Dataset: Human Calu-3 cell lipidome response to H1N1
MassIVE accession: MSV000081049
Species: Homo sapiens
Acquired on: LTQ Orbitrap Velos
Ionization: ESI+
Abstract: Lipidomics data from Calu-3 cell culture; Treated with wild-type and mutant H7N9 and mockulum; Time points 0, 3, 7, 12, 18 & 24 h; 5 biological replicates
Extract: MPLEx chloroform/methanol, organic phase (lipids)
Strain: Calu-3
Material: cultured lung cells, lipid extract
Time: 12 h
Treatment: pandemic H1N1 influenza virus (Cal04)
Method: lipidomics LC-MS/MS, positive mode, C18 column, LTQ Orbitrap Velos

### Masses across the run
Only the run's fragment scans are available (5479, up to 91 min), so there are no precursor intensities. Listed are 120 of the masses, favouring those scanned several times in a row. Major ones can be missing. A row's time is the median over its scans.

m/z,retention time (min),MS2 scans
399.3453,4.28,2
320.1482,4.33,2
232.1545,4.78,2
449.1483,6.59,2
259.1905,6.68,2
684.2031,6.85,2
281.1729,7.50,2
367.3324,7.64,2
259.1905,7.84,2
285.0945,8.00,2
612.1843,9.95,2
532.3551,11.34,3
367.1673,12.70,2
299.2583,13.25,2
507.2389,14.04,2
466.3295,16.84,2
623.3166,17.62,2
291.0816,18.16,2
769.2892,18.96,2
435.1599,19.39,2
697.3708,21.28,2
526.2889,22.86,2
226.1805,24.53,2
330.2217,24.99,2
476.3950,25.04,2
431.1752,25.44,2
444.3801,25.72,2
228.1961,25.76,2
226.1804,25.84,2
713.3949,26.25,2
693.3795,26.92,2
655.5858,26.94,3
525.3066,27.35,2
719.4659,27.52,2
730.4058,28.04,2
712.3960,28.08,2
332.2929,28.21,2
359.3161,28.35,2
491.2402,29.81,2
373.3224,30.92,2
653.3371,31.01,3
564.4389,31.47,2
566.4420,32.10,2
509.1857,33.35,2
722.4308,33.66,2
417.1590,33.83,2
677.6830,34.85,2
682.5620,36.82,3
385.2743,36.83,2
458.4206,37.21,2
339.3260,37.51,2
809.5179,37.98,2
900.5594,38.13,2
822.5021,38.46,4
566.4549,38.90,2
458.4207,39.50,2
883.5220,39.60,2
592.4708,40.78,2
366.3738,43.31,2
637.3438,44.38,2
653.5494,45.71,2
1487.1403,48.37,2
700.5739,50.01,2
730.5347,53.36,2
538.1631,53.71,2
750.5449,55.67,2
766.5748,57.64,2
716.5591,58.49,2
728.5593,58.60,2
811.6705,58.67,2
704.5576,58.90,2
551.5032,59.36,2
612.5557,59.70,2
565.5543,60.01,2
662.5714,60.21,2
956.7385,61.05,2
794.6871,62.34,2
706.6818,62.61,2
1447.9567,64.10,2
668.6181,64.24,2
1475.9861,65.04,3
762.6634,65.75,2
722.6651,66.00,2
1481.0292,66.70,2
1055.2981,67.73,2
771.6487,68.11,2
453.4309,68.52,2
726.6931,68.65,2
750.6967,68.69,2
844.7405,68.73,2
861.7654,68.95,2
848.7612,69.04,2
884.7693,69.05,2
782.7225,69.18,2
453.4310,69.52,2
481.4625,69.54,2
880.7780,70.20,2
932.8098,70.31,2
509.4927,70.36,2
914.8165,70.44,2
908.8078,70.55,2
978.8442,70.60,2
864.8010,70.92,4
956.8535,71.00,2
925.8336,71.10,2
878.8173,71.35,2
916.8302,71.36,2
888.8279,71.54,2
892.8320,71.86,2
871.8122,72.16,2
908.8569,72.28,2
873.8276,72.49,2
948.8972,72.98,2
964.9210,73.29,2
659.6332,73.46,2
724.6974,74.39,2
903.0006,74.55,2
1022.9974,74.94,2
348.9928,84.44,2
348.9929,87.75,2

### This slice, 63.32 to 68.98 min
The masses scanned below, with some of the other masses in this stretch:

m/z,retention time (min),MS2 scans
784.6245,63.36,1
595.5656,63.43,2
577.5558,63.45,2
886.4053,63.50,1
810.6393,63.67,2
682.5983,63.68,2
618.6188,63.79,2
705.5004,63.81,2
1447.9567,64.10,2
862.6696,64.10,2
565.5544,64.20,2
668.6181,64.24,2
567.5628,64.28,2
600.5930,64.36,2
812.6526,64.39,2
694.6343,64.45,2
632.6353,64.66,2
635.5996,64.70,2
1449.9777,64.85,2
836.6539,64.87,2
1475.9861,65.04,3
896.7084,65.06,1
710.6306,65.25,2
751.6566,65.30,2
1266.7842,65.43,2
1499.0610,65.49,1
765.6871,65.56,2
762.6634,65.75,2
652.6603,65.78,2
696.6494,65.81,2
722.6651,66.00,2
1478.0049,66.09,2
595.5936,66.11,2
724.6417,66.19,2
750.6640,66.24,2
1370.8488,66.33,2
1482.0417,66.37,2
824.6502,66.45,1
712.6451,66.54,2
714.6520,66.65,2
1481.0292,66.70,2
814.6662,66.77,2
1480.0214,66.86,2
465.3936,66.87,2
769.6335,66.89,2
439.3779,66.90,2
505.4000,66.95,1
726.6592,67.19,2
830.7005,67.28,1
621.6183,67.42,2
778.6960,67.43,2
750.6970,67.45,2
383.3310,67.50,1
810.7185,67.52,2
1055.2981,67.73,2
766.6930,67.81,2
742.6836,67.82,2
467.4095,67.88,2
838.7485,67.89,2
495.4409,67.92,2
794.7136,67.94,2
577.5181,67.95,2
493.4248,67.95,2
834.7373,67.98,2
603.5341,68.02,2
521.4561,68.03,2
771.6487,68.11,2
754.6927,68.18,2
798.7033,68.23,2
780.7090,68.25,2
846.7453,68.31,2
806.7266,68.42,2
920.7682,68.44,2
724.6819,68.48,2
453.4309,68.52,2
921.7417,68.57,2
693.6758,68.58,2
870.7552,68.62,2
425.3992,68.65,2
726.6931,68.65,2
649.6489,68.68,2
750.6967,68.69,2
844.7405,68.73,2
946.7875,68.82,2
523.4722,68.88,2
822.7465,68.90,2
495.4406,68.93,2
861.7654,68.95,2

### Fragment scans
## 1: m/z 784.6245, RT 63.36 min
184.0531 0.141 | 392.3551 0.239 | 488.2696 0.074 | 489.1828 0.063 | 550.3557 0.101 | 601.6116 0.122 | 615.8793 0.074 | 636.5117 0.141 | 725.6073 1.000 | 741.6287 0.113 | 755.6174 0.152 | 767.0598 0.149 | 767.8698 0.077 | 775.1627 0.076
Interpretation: Ion formula probably C45H87NO7P+. This scan alone may not settle the call. (p = 0.52).
Peaks: m/z 636.5117 C38H71NO4P+

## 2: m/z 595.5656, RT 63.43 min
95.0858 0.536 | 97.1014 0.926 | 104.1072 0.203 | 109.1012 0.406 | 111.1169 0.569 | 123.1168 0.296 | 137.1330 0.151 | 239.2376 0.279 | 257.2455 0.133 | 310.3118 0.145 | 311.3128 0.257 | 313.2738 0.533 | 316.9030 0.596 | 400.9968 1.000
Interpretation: Ion formula probably C38H75O4+. (p = 0.73). Likely class: Glycerolipids.
Peaks: m/z 313.2738 C19H37O3+ | m/z 239.2376 C16H31O+ | m/z 137.1330 C10H17+ | m/z 123.1168 C9H15+ | m/z 111.1169 C8H15+ | m/z 109.1012 C8H13+ | m/z 97.1014 C7H13+ | m/z 95.0858 C7H11+

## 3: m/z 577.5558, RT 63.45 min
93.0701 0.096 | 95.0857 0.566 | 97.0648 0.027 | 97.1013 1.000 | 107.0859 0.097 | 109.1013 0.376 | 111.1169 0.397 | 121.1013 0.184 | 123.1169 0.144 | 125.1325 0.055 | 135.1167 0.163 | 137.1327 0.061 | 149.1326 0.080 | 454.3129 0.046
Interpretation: Ion formula probably C38H73O3+. Another ion of the same compound would help confirm this. (p = 0.60).
Peaks: m/z 149.1326 C11H17+ | m/z 137.1327 C10H17+ | m/z 135.1167 C10H15+ | m/z 125.1325 C9H17+ | m/z 123.1169 C9H15+ | m/z 121.1013 C9H13+ | m/z 111.1169 C8H15+ | m/z 109.1013 C8H13+ | m/z 107.0859 C8H11+ | m/z 97.1013 C7H13+ | m/z 95.0857 C7H11+ | m/z 93.0701 C7H9+

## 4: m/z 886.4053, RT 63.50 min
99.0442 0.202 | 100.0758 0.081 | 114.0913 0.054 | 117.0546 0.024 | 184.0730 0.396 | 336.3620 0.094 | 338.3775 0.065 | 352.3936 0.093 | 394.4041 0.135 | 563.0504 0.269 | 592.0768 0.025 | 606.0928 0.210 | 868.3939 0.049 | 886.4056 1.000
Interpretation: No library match. No formula scored well. Losses from the precursor: H2O to 868.3939. Low-mass fragments fit 117.0546 C5H9O3+.

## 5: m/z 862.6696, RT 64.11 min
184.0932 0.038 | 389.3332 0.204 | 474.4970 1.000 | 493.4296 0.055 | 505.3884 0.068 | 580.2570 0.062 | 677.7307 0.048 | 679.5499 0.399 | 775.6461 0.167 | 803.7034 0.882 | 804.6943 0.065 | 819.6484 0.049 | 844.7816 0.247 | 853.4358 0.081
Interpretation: Ion formula C51H93NO7P+; adduct and structure open. This scan alone may not settle the call.

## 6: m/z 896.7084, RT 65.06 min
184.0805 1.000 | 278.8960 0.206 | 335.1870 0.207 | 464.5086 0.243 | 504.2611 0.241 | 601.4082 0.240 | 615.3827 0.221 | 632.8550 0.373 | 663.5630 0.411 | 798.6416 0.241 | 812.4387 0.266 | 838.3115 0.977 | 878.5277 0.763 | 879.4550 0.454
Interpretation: Ion formula probably C52H99NO8P+. This scan alone may not settle the call.

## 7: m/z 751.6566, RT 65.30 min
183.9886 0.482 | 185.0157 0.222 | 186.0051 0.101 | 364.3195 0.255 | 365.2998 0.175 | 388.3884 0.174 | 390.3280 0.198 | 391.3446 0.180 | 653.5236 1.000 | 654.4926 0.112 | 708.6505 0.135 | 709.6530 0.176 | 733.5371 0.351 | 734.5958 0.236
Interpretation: Ion formula probably C45H87N2O6+. Another ion of the same compound would help confirm this.

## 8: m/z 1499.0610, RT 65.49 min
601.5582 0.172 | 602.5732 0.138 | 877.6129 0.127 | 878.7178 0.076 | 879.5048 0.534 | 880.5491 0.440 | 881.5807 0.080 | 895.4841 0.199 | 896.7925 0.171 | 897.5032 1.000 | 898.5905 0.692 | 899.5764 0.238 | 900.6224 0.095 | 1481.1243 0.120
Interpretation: Ion formula probably C83H152NO17P2+. What was isolated is the M+2 isotope of that ion.

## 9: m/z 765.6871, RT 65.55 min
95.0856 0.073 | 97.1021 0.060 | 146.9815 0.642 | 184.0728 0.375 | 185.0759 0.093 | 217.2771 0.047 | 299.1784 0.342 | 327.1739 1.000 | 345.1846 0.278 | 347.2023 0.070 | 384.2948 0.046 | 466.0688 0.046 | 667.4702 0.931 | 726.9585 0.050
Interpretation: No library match. No formula scored well. Low-mass fragments fit 97.1021 C7H13+, 95.0856 C7H11+.

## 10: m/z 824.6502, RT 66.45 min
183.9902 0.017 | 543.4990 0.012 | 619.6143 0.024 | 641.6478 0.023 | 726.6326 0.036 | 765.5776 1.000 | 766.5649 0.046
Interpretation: A weak lead: LPC 38:1, C46H92NO7P, [M+Na]+. (p = 0.55).
Peaks: m/z 765.5776 C43H83NaO7P+ (C3H9N lost)

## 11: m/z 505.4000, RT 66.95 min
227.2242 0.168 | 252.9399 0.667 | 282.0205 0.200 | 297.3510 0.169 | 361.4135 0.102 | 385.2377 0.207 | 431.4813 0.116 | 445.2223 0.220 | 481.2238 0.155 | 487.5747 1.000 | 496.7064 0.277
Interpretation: Ion formula probably C30H53N2O4+. This scan alone may not settle the call.

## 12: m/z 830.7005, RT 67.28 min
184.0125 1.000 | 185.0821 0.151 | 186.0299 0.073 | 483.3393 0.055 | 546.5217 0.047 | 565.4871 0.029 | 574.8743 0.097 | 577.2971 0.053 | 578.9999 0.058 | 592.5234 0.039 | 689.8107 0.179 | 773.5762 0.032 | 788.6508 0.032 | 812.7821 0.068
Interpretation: A weak lead: PC O-40:1, C48H96NO7P, [M+H]+. (p = 0.58).
Peaks: m/z 546.5217 C36H68NO2+

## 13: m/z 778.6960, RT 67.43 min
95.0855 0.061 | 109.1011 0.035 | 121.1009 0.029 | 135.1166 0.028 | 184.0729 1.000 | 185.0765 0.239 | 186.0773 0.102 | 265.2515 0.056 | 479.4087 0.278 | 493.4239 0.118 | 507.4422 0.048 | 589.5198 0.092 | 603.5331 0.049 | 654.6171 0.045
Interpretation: triacylglycerol; TG 45:2; C48H88O6; [M+NH4]+.
Peaks: m/z 603.5331 C39H71O4+ | m/z 589.5198 C38H69O4+ | m/z 507.4422 C32H59O4+ | m/z 493.4239 C31H57O4+ | m/z 479.4087 C30H55O4+ | m/z 265.2515 C18H33O+ | m/z 95.0855 C7H11+

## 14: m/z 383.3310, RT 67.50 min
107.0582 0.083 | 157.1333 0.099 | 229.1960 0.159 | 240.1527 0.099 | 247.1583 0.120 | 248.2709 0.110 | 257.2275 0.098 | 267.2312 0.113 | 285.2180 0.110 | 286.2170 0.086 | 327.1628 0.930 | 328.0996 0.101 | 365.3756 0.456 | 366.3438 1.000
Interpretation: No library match. No formula scored well.

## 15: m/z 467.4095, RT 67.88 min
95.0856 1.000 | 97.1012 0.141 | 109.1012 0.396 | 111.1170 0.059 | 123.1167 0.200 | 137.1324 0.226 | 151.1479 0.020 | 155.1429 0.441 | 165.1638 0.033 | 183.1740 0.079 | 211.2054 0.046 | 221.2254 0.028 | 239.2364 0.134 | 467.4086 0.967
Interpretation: Ion formula probably C29H55O4+. (p = 0.66). Likely class: Glycerolipids.
Peaks: m/z 467.4086 precursor | m/z 239.2364 C16H31O+ | m/z 211.2054 C14H27O+ | m/z 183.1740 C12H23O+ | m/z 155.1429 C10H19O+ | m/z 137.1324 C10H17+ | m/z 123.1167 C9H15+ | m/z 111.1170 C8H15+ | m/z 109.1012 C8H13+ | m/z 97.1012 C7H13+ | m/z 95.0856 C7H11+

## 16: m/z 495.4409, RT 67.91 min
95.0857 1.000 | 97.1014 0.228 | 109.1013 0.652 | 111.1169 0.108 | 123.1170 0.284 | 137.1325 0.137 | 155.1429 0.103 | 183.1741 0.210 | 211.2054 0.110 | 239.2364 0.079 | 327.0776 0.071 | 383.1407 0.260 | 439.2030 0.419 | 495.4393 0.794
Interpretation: Ion formula probably C31H59O4+.
Peaks: m/z 495.4393 precursor | m/z 239.2364 C16H31O+ | m/z 211.2054 C14H27O+ | m/z 183.1741 C12H23O+ | m/z 155.1429 C10H19O+ | m/z 137.1325 C10H17+ | m/z 123.1170 C9H15+ | m/z 111.1169 C8H15+ | m/z 109.1013 C8H13+ | m/z 97.1014 C7H13+ | m/z 95.0857 C7H11+

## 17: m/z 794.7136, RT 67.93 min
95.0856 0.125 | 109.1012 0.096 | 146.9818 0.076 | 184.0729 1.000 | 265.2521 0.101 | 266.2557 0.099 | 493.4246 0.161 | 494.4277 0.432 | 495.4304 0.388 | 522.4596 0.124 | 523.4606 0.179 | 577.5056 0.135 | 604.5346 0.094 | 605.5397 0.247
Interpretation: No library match. No formula scored well. Low-mass fragments fit 109.1012 C8H13+, 95.0856 C7H11+.

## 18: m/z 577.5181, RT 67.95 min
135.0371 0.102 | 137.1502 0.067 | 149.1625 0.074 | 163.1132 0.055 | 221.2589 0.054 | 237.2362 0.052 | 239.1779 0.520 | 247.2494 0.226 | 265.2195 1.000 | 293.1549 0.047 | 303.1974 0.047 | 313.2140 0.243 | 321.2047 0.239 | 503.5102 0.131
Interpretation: Ion formula C37H69O4+; adduct and structure open. This scan alone may not settle the call.

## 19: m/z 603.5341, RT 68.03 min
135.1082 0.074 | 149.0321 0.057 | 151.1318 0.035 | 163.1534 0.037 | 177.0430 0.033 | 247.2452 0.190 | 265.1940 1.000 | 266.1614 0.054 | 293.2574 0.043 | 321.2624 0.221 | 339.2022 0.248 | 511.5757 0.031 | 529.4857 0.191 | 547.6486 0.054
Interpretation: Ion C39H71O4+, likely [M+H-H2O]+ of C39H72O5; structure open. (p = 0.90). Likely class: Glycerolipids. This scan alone may not settle the call.
Peaks: m/z 265.1940 C20H25+

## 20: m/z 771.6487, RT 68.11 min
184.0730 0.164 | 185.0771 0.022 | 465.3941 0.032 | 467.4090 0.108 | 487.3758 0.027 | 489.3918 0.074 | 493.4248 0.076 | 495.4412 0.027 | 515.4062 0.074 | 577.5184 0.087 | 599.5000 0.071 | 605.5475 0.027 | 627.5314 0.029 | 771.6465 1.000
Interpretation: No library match. No formula scored well.

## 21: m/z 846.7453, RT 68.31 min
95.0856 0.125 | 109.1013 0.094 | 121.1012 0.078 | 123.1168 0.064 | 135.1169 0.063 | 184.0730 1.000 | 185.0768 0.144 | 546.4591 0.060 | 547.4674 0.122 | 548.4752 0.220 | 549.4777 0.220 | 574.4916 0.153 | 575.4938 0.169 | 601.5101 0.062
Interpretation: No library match. No formula scored well. Low-mass fragments fit 135.1169 C10H15+, 123.1168 C9H15+, 121.1012 C9H13+, 109.1013 C8H13+, 95.0856 C7H11+.

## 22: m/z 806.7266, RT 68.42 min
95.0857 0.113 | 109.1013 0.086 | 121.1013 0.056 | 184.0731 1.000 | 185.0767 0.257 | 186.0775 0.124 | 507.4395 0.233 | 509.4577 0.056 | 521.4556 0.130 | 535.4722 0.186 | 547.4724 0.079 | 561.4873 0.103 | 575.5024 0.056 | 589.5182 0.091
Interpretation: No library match. No formula scored well. Low-mass fragments fit 121.1013 C9H13+, 109.1013 C8H13+, 95.0857 C7H11+.

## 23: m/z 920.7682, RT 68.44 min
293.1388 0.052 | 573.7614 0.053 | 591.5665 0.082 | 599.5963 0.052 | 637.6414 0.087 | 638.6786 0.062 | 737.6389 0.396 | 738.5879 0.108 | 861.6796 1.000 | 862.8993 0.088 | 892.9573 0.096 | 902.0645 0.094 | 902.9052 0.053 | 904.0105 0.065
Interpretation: Ion formula probably C59H102NO6+.

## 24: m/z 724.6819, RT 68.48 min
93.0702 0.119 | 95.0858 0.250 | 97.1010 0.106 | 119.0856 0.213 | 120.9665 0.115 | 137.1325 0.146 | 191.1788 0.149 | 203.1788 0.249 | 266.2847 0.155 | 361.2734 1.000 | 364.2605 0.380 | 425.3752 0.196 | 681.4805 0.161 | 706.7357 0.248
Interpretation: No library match. Tentative formulas, best first: C45H90NO5+, score 0.63. The first would be C45H86O5 as [M+NH4]+. Assuming C45H90NO5+: peaks explained: 361.2734 C23H37O3+, 266.2847 C18H36N+, 203.1788 C15H23+, 191.1788 C14H23+, 137.1325 C10H17+, 119.0856 C9H11+, 97.1010 C7H13+, 95.0858 C7H11+, 93.0702 C7H9+.

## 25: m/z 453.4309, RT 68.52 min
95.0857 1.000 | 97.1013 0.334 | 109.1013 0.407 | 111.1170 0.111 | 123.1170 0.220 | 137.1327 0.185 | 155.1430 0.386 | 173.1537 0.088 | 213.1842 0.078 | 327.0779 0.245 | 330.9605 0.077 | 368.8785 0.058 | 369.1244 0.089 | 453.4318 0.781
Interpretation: Ion formula probably C29H57O3+. (p = 0.56).
Peaks: m/z 453.4318 precursor | m/z 213.1842 C13H25O2+ | m/z 173.1537 C10H21O2+ | m/z 155.1430 C10H19O+ | m/z 137.1327 C10H17+ | m/z 123.1170 C9H15+ | m/z 111.1170 C8H15+ | m/z 109.1013 C8H13+ | m/z 97.1013 C7H13+ | m/z 95.0857 C7H11+

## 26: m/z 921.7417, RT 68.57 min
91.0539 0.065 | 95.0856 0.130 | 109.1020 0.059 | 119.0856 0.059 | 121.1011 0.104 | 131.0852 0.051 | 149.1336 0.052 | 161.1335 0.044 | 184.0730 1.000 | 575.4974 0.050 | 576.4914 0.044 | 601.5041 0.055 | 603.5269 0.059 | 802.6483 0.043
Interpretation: Ion formula probably C54H102N2O7P+. (p = 0.58).
Peaks: m/z 802.6483 C49H89NO5P+ | m/z 184.0730 C5H15NO4P+ | m/z 161.1335 C12H17+ | m/z 131.0852 C10H11+ | m/z 121.1011 C9H13+ | m/z 119.0856 C9H11+ | m/z 109.1020 C8H13+ | m/z 95.0856 C7H11+ | m/z 91.0539 C7H7+

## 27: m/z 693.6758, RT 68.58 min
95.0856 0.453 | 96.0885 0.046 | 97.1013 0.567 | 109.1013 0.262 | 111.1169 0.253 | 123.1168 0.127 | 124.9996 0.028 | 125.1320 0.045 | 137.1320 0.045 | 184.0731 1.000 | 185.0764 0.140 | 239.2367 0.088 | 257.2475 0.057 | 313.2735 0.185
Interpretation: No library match. No formula scored well. Low-mass fragments fit 123.1168 C9H15+, 111.1169 C8H15+, 109.1013 C8H13+, 97.1013 C7H13+, 95.0856 C7H11+.

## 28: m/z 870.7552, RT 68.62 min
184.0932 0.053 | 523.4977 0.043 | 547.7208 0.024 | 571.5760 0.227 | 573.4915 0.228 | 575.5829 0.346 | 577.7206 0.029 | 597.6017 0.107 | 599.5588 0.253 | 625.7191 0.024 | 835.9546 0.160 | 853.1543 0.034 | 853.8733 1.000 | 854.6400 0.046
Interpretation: Ion formula probably C55H100NO6+.

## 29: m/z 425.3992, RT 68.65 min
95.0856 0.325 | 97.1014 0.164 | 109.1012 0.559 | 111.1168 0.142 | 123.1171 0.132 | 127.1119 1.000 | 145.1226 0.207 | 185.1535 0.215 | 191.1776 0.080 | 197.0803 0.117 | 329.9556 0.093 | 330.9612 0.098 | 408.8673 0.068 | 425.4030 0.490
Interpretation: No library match. Tentative formulas, best first: C27H53O3+, score 0.70. The first would be C27H52O3 as [M+H]+. Assuming C27H53O3+: assigned ions: 185.1535 C11H21O2+, 145.1226 C8H17O2+, 127.1119 C8H15O+, 123.1171 C9H15+, 111.1168 C8H15+, 109.1012 C8H13+, 97.1014 C7H13+, 95.0856 C7H11+.

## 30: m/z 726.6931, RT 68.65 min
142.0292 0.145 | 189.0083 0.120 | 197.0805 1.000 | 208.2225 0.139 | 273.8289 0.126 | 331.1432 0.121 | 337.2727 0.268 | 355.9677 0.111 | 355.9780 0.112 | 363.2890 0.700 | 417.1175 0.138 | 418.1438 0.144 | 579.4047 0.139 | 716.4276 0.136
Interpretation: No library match. Tentative formulas, best first: C45H92NO5+, score 0.33.

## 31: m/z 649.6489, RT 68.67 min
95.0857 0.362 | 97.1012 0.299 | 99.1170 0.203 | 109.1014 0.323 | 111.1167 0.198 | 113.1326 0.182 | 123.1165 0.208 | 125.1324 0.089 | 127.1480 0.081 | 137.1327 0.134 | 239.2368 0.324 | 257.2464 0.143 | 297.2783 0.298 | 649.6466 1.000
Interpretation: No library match. Tentative formulas, best first: C43H85O3+, score 0.79. The first would be C43H84O3 as [M+H]+. Assuming C43H85O3+: peaks explained: 297.2783 C19H37O2+, 257.2464 C16H33O2+, 239.2368 C16H31O+, 137.1327 C10H17+, 127.1480 C9H19+, 125.1324 C9H17+, 123.1165 C9H15+, 113.1326 C8H17+, 111.1167 C8H15+, 109.1014 C8H13+, 99.1170 C7H15+, 97.1012 C7H13+, 95.0857 C7H11+.

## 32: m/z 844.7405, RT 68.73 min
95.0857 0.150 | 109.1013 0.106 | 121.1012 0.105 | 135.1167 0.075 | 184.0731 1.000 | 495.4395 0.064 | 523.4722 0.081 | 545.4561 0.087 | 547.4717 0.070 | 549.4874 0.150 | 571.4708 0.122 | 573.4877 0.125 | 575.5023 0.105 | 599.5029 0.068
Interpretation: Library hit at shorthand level: TG 50:4 | C53H94O6 | [M+NH4]+. Only the total of carbons and double bonds is known. Class: triacylglycerol.
Peaks: m/z 599.5029 C39H67O4+ | m/z 575.5023 C37H67O4+ | m/z 573.4877 C37H65O4+ | m/z 571.4708 C37H63O4+ | m/z 549.4874 C35H65O4+ | m/z 547.4717 C35H63O4+ | m/z 545.4561 C35H61O4+ | m/z 135.1167 C10H15+ | m/z 121.1012 C9H13+ | m/z 109.1013 C8H13+ | m/z 95.0857 C7H11+

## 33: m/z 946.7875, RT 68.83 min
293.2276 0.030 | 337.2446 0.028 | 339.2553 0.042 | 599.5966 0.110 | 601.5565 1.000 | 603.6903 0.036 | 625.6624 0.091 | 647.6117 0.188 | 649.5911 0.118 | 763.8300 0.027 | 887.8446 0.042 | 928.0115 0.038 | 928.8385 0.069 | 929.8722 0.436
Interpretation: Ion C61H104NO6+, likely [M+NH4]+ of C61H100O6; structure open. (p = 0.82). Likely class: Glycerolipids.
Peaks: m/z 649.5911 C45H77O2+ | m/z 647.6117 C46H79O+ | m/z 625.6624 C45H85+ | m/z 601.5565 C40H73O3+ | m/z 599.5966 C38H79O4+

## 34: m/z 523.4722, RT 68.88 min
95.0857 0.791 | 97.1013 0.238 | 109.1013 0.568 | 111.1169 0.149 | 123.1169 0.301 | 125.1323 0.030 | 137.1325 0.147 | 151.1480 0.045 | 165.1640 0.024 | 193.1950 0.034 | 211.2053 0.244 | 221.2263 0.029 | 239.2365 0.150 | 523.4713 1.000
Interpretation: Ion formula probably C33H63O4+.
Peaks: m/z 523.4713 precursor | m/z 239.2365 C16H31O+ | m/z 211.2053 C14H27O+ | m/z 193.1950 C14H25+ | m/z 151.1480 C11H19+ | m/z 137.1325 C10H17+ | m/z 123.1169 C9H15+ | m/z 111.1169 C8H15+ | m/z 109.1013 C8H13+ | m/z 97.1013 C7H13+ | m/z 95.0857 C7H11+

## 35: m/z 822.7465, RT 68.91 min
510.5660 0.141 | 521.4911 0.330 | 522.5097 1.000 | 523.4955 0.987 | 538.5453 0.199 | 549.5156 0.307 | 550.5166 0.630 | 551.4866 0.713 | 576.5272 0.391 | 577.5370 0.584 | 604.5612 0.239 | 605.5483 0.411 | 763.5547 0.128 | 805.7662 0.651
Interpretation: Ion formula probably C51H98NO6+. What was isolated is the M+2 isotope of that ion.

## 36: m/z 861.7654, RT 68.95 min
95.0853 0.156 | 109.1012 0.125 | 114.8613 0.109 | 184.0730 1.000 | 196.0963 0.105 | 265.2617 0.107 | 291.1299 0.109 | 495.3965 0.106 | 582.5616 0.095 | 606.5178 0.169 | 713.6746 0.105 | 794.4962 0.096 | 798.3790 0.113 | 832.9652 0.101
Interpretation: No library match. No formula scored well. Low-mass fragments fit 109.1012 C8H13+, 95.0853 C7H11+.

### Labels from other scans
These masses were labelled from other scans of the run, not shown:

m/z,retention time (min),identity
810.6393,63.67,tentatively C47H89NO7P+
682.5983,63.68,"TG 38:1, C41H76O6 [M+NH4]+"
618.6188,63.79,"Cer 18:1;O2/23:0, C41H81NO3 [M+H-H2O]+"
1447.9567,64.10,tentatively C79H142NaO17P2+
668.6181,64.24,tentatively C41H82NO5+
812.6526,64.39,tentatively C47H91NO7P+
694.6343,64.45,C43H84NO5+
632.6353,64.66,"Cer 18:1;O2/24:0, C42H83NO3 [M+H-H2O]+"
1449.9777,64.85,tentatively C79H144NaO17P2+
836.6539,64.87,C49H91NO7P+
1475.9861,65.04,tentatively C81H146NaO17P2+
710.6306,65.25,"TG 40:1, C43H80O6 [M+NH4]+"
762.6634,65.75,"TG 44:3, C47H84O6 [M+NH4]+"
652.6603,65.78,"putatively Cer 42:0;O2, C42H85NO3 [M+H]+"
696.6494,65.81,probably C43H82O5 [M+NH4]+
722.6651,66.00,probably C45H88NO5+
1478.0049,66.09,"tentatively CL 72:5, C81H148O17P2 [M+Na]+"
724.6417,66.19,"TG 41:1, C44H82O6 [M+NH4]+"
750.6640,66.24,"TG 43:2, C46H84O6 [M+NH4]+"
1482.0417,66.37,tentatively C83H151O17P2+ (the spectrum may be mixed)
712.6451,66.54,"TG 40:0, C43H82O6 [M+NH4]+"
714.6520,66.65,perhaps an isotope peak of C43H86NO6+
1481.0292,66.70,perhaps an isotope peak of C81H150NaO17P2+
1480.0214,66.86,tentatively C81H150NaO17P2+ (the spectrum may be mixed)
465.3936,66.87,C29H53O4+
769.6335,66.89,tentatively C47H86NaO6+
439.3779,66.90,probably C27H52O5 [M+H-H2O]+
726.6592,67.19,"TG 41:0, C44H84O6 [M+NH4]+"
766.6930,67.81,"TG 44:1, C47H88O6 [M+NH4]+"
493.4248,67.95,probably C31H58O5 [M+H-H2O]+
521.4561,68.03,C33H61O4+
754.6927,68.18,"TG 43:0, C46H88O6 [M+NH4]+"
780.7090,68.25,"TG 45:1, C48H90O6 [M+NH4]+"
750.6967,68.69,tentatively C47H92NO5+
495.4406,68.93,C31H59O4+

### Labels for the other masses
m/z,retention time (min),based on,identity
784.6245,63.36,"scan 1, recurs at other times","tentatively C45H87NO7P+ (perhaps background, or a peak's tail)"
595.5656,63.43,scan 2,tentatively C38H75O4+
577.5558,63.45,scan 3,tentatively C38H73O3+
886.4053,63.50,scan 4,unassigned
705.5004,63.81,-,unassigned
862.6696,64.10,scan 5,probably C51H93NO7P+
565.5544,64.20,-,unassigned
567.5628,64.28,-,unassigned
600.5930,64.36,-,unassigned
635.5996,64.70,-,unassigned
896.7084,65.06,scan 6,tentatively C52H99NO8P+
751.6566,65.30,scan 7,tentatively C45H87N2O6+
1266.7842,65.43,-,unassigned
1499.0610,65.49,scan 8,perhaps an isotope peak of C83H152NO17P2+
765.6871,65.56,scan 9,unassigned
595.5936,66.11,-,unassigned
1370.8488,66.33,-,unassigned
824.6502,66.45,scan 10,"tentatively LPC 38:1, C46H92NO7P [M+Na]+"
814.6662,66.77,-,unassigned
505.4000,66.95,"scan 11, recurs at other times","tentatively C30H53N2O4+ (perhaps background, or a peak's tail)"
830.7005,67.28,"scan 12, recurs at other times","tentatively PC O-40:1, C48H96NO7P [M+H]+ (perhaps background, or a peak's tail)"
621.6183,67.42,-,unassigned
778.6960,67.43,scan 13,"TG 45:2, C48H88O6 [M+NH4]+"
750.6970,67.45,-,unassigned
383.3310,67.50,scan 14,unassigned
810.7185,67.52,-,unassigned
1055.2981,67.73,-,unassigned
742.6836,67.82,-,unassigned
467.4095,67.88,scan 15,tentatively C29H55O4+
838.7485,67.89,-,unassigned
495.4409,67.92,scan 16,tentatively C31H59O4+
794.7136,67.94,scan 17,unassigned
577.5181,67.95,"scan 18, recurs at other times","probably C37H69O4+ (perhaps background, or a peak's tail)"
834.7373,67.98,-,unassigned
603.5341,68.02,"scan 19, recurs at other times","probably C39H72O5 [M+H-H2O]+ (perhaps background, or a peak's tail)"
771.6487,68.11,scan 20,unassigned
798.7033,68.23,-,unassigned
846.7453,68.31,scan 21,unassigned
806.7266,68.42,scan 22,unassigned
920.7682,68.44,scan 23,tentatively C59H102NO6+
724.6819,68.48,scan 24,unassigned
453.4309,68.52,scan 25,tentatively C29H57O3+
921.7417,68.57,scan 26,tentatively C54H102N2O7P+
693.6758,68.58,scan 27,unassigned
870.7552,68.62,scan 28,tentatively C55H100NO6+
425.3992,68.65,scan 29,unassigned
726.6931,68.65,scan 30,unassigned
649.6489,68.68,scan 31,unassigned
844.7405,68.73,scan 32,"putatively TG 50:4, C53H94O6 [M+NH4]+"
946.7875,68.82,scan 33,probably C61H100O6 [M+NH4]+
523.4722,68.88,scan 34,tentatively C33H63O4+
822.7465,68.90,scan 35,perhaps an isotope peak of C51H98NO6+
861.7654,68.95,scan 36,unassigned